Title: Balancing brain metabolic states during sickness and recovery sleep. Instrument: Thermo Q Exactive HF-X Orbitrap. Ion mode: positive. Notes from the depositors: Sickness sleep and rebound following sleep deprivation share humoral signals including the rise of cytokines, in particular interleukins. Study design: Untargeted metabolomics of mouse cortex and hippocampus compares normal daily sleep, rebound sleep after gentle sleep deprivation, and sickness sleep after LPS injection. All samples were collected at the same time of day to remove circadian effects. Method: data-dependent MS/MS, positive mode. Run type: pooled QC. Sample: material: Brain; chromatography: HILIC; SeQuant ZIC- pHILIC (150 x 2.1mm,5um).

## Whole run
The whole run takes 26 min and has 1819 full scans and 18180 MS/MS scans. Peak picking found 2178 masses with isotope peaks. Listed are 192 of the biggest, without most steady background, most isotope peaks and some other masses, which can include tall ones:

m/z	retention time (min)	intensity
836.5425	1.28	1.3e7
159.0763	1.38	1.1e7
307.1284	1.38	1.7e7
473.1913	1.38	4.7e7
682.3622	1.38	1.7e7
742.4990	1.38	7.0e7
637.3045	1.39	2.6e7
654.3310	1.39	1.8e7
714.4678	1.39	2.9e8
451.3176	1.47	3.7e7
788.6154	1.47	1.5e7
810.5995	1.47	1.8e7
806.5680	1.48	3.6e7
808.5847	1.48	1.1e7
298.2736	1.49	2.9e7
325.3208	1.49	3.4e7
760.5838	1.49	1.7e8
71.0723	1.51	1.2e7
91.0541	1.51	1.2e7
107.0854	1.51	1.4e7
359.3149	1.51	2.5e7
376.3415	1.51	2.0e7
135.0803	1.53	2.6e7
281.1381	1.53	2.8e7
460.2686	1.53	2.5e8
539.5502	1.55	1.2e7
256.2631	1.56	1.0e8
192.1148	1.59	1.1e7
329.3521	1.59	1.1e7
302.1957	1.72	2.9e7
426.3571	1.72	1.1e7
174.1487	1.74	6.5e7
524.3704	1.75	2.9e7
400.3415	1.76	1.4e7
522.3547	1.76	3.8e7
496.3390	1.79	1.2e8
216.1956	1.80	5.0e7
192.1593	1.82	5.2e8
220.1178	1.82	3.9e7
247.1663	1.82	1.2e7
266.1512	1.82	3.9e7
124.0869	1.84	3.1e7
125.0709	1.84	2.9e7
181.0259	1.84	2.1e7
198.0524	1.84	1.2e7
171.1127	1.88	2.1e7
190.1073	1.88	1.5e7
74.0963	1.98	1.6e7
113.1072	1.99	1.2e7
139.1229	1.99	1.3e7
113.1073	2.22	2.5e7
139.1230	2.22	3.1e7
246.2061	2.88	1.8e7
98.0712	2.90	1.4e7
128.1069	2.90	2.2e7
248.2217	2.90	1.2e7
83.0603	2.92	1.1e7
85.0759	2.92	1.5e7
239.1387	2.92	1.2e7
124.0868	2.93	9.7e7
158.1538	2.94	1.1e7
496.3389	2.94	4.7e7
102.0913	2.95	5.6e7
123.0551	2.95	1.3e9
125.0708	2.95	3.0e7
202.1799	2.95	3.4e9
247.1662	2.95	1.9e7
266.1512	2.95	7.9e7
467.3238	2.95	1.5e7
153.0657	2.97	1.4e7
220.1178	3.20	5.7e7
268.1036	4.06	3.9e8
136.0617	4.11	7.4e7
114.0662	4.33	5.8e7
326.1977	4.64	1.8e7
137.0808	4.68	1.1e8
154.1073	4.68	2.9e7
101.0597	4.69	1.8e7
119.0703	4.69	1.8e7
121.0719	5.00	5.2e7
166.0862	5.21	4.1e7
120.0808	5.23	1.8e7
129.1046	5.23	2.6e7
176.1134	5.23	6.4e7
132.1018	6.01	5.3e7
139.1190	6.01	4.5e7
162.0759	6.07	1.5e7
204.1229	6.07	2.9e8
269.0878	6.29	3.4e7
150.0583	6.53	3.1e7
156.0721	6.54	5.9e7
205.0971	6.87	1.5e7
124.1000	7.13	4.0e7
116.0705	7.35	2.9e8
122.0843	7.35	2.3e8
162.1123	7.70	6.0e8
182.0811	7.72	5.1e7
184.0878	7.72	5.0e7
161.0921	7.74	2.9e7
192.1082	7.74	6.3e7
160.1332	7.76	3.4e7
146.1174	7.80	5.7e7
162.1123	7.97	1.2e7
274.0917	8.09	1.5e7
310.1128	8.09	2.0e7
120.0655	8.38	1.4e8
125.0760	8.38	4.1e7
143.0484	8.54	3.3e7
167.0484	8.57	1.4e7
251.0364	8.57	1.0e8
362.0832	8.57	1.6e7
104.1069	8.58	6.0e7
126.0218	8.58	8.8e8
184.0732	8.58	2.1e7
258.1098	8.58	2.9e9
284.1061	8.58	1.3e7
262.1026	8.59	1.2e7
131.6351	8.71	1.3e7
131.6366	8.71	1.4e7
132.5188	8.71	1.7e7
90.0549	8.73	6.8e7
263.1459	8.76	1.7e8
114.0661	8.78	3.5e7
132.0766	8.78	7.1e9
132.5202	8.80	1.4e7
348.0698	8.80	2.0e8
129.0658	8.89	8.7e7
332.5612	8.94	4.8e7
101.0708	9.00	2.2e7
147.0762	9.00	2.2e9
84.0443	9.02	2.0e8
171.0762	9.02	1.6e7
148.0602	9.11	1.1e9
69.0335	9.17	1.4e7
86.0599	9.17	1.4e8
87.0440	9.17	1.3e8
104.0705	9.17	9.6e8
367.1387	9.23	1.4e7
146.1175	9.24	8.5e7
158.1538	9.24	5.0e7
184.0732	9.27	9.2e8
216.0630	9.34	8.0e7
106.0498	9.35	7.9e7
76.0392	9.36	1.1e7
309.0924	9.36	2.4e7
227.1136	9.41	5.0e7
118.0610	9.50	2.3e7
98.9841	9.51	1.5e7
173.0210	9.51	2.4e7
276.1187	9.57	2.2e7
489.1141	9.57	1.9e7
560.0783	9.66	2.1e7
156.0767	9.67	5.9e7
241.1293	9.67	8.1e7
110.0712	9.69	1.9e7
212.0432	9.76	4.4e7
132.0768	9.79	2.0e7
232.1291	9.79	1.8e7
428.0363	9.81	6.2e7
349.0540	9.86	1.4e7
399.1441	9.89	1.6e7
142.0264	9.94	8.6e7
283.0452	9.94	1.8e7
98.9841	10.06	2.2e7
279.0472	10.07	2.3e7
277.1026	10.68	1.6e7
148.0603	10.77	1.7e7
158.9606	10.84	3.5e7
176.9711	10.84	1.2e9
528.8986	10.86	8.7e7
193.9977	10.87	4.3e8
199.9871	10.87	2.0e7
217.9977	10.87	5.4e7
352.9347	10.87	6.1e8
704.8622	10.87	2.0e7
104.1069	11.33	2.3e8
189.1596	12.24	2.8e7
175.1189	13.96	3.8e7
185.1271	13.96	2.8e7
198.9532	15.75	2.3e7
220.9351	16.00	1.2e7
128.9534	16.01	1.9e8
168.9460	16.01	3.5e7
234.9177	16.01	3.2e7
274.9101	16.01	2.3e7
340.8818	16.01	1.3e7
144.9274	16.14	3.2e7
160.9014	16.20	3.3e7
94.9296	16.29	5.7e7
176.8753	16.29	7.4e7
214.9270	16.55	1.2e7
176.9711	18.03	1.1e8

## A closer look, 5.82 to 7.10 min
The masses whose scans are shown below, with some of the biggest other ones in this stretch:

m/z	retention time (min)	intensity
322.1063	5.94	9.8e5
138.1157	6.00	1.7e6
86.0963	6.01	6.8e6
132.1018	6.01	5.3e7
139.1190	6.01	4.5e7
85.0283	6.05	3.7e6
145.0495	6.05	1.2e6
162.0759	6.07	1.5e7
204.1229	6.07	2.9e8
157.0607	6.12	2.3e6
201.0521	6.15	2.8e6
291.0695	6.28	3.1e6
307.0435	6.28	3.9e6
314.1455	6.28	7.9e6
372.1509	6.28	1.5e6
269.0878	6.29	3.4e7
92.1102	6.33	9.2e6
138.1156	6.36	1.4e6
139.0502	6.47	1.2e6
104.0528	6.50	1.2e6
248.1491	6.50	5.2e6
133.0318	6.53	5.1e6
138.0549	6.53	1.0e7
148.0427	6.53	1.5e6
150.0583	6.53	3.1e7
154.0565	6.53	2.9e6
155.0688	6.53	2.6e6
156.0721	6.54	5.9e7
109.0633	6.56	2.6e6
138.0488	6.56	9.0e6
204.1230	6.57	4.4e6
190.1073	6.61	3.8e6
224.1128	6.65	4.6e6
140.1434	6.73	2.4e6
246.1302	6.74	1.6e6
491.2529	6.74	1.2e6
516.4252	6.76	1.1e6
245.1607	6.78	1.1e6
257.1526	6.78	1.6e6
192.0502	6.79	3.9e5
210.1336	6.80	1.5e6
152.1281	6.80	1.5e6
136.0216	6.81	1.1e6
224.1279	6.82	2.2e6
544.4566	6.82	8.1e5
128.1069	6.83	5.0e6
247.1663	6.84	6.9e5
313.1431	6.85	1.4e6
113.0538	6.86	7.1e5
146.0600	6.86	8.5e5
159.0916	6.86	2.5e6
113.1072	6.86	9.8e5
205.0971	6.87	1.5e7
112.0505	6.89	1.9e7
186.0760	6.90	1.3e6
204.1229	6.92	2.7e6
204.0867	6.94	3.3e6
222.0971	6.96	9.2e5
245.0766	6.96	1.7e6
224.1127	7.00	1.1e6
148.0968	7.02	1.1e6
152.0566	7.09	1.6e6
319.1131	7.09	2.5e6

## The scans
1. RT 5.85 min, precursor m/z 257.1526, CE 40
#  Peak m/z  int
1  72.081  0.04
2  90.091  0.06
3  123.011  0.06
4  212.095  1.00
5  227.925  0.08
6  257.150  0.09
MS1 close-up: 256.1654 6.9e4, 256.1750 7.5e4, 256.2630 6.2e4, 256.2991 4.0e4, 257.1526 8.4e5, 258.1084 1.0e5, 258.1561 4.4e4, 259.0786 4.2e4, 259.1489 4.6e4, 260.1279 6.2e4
Losses from the precursor: C2H7N to 212.095. Low-mass fragments fit 90.091 C4H12NO+.

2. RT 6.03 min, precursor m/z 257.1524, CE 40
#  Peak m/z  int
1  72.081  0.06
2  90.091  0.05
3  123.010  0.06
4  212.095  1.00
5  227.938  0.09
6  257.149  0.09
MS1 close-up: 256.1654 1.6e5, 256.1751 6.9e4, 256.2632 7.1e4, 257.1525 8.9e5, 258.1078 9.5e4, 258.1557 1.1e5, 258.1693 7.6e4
Losses from the precursor: C2H7N to 212.095. Low-mass fragments fit 90.091 C4H12NO+, 72.081 C4H10N+.

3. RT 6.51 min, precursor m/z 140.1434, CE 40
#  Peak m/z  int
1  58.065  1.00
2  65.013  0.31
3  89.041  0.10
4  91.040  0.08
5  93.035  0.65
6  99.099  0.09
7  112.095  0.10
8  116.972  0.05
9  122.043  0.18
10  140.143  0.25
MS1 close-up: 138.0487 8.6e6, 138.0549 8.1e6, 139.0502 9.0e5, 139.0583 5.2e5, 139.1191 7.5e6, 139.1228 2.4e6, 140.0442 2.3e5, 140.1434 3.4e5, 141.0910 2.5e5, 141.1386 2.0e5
Composition C9H18N+; not identified further. The spectrum may be mixed.

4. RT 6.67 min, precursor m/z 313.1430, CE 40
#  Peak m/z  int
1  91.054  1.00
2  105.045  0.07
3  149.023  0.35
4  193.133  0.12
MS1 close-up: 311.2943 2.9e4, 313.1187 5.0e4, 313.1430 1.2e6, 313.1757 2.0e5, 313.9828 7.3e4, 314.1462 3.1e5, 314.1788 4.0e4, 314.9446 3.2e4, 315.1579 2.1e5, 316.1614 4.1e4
Low-mass fragments fit 105.045 C6H5N2+, 91.054 C7H7+.

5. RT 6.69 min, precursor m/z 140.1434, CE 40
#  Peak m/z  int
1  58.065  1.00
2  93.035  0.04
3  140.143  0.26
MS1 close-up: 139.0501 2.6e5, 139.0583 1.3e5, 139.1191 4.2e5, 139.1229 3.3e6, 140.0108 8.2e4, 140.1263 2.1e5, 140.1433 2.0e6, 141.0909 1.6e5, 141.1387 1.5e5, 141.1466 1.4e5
Composition C9H18N+; not identified further. (p = 1.00).
Peaks:
  140.143 = C9H18N+ (precursor)
  58.065 = C3H8N+ loss of C6H10

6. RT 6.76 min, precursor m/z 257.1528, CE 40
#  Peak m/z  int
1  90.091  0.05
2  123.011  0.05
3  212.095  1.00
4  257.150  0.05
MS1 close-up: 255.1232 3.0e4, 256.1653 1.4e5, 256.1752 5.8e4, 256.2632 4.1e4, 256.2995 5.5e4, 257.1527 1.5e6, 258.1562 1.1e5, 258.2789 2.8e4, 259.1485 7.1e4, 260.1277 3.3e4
Losses from the precursor: C2H7N to 212.095. Low-mass fragments fit 90.091 C4H12NO+.

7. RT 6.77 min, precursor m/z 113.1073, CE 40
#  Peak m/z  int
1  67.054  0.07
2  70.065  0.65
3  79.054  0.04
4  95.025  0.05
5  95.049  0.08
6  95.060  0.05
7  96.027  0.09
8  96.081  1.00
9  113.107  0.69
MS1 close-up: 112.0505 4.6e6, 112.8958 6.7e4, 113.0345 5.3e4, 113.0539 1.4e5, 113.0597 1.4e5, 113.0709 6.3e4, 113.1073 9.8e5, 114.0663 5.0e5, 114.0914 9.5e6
C6H13N2+; most likely C6H12N2 as [M+H]+. No structure assigned. (p = 0.92).
Peaks:
  113.107 = C6H13N2+ (precursor)
  96.081 = C6H10N+ loss of NH3
  70.065 = C4H8N+ loss of C2H5N
  67.054 = C5H7+ loss of CH6N2

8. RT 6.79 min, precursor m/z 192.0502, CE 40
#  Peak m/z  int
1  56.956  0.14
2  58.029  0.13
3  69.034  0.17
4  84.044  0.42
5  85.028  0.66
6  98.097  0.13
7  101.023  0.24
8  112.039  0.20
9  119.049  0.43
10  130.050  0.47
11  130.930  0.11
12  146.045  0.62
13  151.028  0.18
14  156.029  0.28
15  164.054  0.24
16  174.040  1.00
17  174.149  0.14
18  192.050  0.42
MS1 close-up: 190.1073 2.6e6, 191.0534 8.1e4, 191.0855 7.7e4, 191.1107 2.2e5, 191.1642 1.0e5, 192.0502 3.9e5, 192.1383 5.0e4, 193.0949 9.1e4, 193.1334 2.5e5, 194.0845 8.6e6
Composition C6H10NO6+; not identified further. (p = 1.00).
Peaks:
  192.050 = C6H10NO6+ (precursor)
  174.040 = C6H8NO5+ loss of H2O
  156.029 = C6H6NO4+ loss of 2 H2O
  146.045 = C5H8NO4+ loss of CH2O2
  130.050 = C5H8NO3+ loss of CH2O3
  112.039 = C5H6NO2+ loss of CH4O4
  101.023 = C4H5O3+ loss of C2H5NO3
  85.028 = C4H5O2+
  84.044 = C4H6NO+
  69.034 = C4H5O+
  58.029 = C2H4NO+

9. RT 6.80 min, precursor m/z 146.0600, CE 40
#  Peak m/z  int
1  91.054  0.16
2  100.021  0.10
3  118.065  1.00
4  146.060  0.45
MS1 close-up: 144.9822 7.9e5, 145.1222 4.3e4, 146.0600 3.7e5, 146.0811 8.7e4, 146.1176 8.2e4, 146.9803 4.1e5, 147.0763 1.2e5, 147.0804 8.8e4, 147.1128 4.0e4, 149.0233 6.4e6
Composition C9H8NO+; not identified further. May be an in-source fragment. (p = 1.00).
Peaks:
  146.060 = C9H8NO+ (precursor)
  118.065 = C8H8N+ loss of CO
  91.054 = C7H7+ loss of C2HNO

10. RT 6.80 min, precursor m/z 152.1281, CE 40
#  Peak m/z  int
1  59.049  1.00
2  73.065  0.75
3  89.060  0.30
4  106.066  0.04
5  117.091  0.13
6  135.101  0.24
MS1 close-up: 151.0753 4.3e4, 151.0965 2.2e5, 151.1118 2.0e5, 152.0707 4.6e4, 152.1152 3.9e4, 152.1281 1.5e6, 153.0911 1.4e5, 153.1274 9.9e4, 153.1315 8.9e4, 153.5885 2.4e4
C6H18NO3+; most likely C6H14O3 as [M+NH4]+. No structure assigned. (p = 0.96).
Peaks:
  135.101 = C6H15O3+ loss of NH3
  117.091 = C6H13O2+ loss of H2O + NH3
  89.060 = C4H9O2+
  73.065 = C4H9O+
  59.049 = C3H7O+

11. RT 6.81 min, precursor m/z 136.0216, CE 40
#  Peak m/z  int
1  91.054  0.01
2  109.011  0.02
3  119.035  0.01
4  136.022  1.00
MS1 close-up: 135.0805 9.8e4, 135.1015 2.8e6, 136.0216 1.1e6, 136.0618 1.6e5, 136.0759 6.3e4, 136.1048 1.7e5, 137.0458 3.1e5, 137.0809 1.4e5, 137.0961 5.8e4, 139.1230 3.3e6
Composition C7H6NS+; not identified further. (p = 0.97).
Peaks:
  136.022 = C7H6NS+ (precursor)
  109.011 = C6H5S+ loss of HCN

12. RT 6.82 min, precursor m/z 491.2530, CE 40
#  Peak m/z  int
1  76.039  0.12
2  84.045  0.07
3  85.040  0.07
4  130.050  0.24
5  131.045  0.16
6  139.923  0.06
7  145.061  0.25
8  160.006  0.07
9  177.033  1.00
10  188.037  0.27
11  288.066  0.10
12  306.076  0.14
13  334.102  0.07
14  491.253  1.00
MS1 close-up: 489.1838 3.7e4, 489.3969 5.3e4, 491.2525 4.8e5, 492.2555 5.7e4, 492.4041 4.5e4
Low-mass fragments fit 145.061 C5H9N2O3+, 130.050 C5H8NO3+, 85.040 C3H5N2O+, 84.045 C4H6NO+, 76.039 C2H6NO2+.

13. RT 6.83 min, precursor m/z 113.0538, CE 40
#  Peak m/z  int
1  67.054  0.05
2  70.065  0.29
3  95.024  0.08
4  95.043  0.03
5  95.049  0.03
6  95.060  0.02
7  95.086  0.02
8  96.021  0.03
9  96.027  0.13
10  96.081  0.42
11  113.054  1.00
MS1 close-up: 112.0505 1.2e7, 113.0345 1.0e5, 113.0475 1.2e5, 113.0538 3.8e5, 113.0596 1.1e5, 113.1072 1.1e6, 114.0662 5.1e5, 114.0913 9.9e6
Composition C4H6N3O+; not identified further. What was isolated is the M+1 isotope of that ion. The spectrum may be mixed.

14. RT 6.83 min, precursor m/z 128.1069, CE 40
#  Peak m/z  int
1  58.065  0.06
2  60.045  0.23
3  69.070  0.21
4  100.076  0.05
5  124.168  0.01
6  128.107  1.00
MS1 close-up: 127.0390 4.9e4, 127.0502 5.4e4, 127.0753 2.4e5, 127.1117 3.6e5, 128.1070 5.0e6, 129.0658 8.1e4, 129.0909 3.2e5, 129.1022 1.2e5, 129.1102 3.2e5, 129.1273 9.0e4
Composition C7H14NO+; not identified further. (p = 1.00).
Peaks:
  128.107 = C7H14NO+ (precursor)
  100.076 = C5H10NO+ loss of C2H4
  69.070 = C5H9+ loss of C2H5NO
  60.045 = C2H6NO+ loss of C5H8
  58.065 = C3H8N+ loss of C4H6O

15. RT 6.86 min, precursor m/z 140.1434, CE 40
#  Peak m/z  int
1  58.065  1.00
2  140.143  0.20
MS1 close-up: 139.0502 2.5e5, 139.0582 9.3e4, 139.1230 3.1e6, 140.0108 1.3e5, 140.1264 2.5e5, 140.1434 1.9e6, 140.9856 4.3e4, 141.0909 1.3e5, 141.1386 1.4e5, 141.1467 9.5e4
Composition C9H18N+; not identified further. (p = 1.00).
Peaks:
  140.143 = C9H18N+ (precursor)
  58.065 = C3H8N+ loss of C6H10

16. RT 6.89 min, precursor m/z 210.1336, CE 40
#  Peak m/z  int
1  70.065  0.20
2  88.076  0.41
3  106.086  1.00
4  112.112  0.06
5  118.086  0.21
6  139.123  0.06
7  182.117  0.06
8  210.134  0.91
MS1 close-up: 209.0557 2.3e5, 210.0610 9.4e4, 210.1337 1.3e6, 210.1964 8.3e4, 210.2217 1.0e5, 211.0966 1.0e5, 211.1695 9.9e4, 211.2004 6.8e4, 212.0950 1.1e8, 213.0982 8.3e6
Composition C8H20NO5+; not identified further. (p = 1.00). Likely class: Organonitrogen compounds.
Peaks:
  210.134 = C8H20NO5+ (precursor)
  118.086 = C5H12NO2+ loss of C3H8O3
  112.112 = C7H14N+
  106.086 = C4H12NO2+
  88.076 = C4H10NO+
  70.065 = C4H8N+

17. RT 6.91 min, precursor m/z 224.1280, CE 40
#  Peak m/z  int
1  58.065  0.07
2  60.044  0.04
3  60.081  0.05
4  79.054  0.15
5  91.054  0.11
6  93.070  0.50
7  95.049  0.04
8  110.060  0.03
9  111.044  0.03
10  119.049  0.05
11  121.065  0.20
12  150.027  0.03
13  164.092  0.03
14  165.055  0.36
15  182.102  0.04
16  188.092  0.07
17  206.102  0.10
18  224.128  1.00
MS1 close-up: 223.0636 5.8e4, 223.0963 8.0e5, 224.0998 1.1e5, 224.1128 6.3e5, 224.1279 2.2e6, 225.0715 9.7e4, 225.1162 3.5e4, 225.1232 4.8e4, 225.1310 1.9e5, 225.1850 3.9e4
Composition C12H18NO3+; not identified further. (p = 1.00).
Ranked candidates for C12H18NO3 [M]+:
  tyrosine betaine, C[N+](C)(C)C(Cc1ccc(O)cc1)C(=O)O (0.10)
  C[N+](C)(C)CC(OC(=O)O)c1ccccc1 (in silico) (0.05)
  not listed (0.85)
Peaks:
  224.128 = C12H18NO3+ (precursor)
  165.055 = C9H9O3+ loss of C3H9N
  121.065 = C8H9O+
  119.049 = C8H7O+
  111.044 = C6H7O2+
  110.060 = C6H8NO+
  95.049 = C6H7O+
  93.070 = C7H9+
  91.054 = C7H7+
  79.054 = C6H7+
  60.081 = C3H10N+
  60.044 = C2H6NO+
  58.065 = C3H8N+

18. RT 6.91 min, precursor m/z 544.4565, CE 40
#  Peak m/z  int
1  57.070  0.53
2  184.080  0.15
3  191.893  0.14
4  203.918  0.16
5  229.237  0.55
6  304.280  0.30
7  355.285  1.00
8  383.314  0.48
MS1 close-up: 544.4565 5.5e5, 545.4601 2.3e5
Best ion formula, uncertain: C31H62NO6+.

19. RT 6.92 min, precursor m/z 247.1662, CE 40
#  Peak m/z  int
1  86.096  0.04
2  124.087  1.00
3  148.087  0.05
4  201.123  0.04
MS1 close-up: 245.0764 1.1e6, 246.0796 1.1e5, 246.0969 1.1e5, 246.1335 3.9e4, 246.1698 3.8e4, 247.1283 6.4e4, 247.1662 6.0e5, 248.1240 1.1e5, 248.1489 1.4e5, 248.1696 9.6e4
Best ion formula, uncertain: C12H19N6+. (p = 0.74).
Peaks:
  148.087 = C8H10N3+ loss of C4H9N3
  124.087 = C6H10N3+
  86.096 = C5H12N+

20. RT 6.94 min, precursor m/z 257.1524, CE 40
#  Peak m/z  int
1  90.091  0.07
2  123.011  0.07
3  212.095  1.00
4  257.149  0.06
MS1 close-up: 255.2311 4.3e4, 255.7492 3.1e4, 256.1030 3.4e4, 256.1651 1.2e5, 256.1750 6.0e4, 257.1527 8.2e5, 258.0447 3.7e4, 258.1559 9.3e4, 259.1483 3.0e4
Losses from the precursor: C2H7N to 212.095. Low-mass fragments fit 90.091 C4H12NO+.

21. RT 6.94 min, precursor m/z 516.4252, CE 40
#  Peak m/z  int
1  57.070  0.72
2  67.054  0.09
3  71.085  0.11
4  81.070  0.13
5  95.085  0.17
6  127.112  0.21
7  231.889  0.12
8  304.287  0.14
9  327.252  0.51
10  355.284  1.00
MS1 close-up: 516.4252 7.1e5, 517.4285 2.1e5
Composition C29H58NO6+; not identified further. (p = 1.00). Likely class: Glycerolipids.
Peaks:
  355.284 = C21H39O4+
  327.252 = C19H35O4+
  127.112 = C8H15O+
  95.085 = C7H11+
  81.070 = C6H9+
  71.085 = C5H11+
  67.054 = C5H7+
  57.070 = C4H9+

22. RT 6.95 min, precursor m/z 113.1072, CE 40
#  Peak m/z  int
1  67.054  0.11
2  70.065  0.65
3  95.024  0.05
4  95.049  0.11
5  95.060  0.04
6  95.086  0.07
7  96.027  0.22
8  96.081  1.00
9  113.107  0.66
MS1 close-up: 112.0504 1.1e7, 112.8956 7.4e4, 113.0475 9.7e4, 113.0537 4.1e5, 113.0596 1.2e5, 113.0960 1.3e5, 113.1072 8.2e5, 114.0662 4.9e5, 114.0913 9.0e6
C6H13N2+; most likely C6H12N2 as [M+H]+. No structure assigned. (p = 0.85) The spectrum may be mixed.
Peaks:
  113.107 = C6H13N2+ (precursor)
  96.081 = C6H10N+ loss of NH3
  70.065 = C4H8N+ loss of C2H5N
  67.054 = C5H7+ loss of CH6N2

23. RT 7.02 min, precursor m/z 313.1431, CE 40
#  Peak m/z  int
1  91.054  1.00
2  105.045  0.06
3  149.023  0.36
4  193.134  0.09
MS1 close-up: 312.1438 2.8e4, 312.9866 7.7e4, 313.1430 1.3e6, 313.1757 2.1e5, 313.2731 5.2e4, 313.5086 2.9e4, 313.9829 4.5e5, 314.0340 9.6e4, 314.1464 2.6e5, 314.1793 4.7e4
Low-mass fragments fit 105.045 C6H5N2+, 91.054 C7H7+.

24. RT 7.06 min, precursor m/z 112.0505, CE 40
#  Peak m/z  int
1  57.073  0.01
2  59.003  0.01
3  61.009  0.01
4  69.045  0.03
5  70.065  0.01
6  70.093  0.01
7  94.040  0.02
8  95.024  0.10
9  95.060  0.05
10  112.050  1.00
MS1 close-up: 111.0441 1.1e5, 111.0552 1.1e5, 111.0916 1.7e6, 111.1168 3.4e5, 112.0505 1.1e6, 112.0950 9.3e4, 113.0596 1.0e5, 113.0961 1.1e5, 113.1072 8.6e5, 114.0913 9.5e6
Tentatively Cytosine, N=c1ccnc(O)[nH]1 or a related isomer (C4H5N3O, [M+H]+). (p = 0.52).
Ranked candidates for C4H5N3O [M+H]+:
  Cytosine, N=c1ccnc(O)[nH]1 (0.37)
  not listed (0.63)
Peaks:
  112.050 = C4H6N3O+ (precursor)
  95.024 = C4H3N2O+ loss of NH3
  94.040 = C4H4N3+ loss of H2O
  69.045 = C3H5N2+ loss of HNCO

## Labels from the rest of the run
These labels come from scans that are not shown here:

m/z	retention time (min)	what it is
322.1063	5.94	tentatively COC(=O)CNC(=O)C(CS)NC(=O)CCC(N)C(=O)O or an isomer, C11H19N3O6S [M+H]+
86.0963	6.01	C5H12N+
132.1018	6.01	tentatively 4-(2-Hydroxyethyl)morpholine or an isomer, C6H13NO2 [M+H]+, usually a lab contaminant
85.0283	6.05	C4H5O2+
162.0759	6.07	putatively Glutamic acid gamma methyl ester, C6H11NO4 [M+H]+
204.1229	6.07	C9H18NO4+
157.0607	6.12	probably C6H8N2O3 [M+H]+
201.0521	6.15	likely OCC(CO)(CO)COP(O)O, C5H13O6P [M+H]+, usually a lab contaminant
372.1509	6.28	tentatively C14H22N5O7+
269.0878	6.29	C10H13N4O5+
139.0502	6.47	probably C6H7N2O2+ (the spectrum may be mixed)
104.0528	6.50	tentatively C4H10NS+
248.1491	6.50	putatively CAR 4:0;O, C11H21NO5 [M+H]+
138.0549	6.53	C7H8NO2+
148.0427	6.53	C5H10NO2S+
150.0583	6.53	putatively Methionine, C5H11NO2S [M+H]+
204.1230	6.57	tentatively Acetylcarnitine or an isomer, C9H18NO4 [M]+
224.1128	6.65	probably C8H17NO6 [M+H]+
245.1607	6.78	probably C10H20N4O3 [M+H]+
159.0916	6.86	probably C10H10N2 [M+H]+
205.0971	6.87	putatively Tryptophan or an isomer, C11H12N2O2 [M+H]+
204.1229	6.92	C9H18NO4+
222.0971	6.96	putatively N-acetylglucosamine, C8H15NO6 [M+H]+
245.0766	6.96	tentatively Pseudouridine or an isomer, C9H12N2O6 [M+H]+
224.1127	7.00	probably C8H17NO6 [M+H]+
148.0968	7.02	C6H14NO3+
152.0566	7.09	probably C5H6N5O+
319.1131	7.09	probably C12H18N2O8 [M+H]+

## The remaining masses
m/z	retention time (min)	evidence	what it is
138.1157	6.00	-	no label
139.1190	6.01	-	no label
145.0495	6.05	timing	probably [M+H-NH3]+ of the molecule that gives 162.0759 (putatively Glutamic acid gamma methyl ester)
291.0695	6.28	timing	probably [M+Na]+ of the molecule that gives 269.0878 (C10H12N4O5)
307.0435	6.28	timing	probably [M+K]+ of the molecule that gives 269.0878 (C10H12N4O5)
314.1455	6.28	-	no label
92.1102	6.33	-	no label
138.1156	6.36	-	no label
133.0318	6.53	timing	probably [M+H-NH3]+ of the molecule that gives 150.0583 (putatively Methionine)
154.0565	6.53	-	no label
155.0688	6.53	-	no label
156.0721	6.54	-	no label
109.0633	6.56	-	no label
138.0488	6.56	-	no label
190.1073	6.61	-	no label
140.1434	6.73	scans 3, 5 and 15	probably C9H18N+ (the spectrum may be mixed)
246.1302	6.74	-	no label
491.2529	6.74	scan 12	no label
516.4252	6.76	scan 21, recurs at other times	C29H58NO6+ (perhaps background, or a peak's tail)
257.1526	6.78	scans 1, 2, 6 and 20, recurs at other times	no label (perhaps background, or a peak's tail)
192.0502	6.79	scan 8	C6H10NO6+
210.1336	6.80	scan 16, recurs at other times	C8H20NO5+ (perhaps background, or a peak's tail)
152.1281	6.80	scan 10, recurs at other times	probably C6H14O3 [M+NH4]+ (perhaps background, or a peak's tail)
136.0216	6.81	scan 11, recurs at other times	C7H6NS+ (perhaps background, or a peak's tail)
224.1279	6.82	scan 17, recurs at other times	C12H18NO3+ (perhaps background, or a peak's tail)
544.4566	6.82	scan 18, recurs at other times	tentatively C31H62NO6+ (perhaps background, or a peak's tail)
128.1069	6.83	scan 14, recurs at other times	C7H14NO+ (perhaps background, or a peak's tail)
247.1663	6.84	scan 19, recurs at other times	tentatively C12H19N6+ (perhaps background, or a peak's tail)
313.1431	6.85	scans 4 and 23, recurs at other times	no label (perhaps background, or a peak's tail)
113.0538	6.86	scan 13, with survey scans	probably an isotope peak of 112.0505
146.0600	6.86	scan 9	C9H8NO+
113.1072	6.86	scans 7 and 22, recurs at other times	probably C6H12N2 [M+H]+ (perhaps background, or a peak's tail)
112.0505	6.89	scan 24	tentatively Cytosine or an isomer, C4H5N3O [M+H]+
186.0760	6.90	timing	probably [M+H-2H2O]+ of the molecule that gives 222.0971 (putatively N-acetylglucosamine)
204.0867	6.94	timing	probably [M+H-H2O]+ of the molecule that gives 222.0971 (putatively N-acetylglucosamine)

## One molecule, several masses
- At 6.07 min, 2 masses probably come from one molecule, putatively Glutamic acid gamma methyl ester (C6H11NO4): 162.0759 [M+H]+ and 145.0495 [M+H-NH3]+.
- At 6.29 min, 3 masses probably come from one molecule, C10H12N4O5: 269.0878 [M+H]+, 291.0695 [M+Na]+ and 307.0435 [M+K]+.
- At 6.53 min, 2 masses probably come from one molecule, putatively Methionine (C5H11NO2S): 150.0583 [M+H]+ and 133.0318 [M+H-NH3]+.
- At 6.96 min, 3 masses probably come from one molecule, putatively N-acetylglucosamine (C8H15NO6): 222.0971 [M+H]+, 204.0867 [M+H-H2O]+ and 186.0760 [M+H-2H2O]+.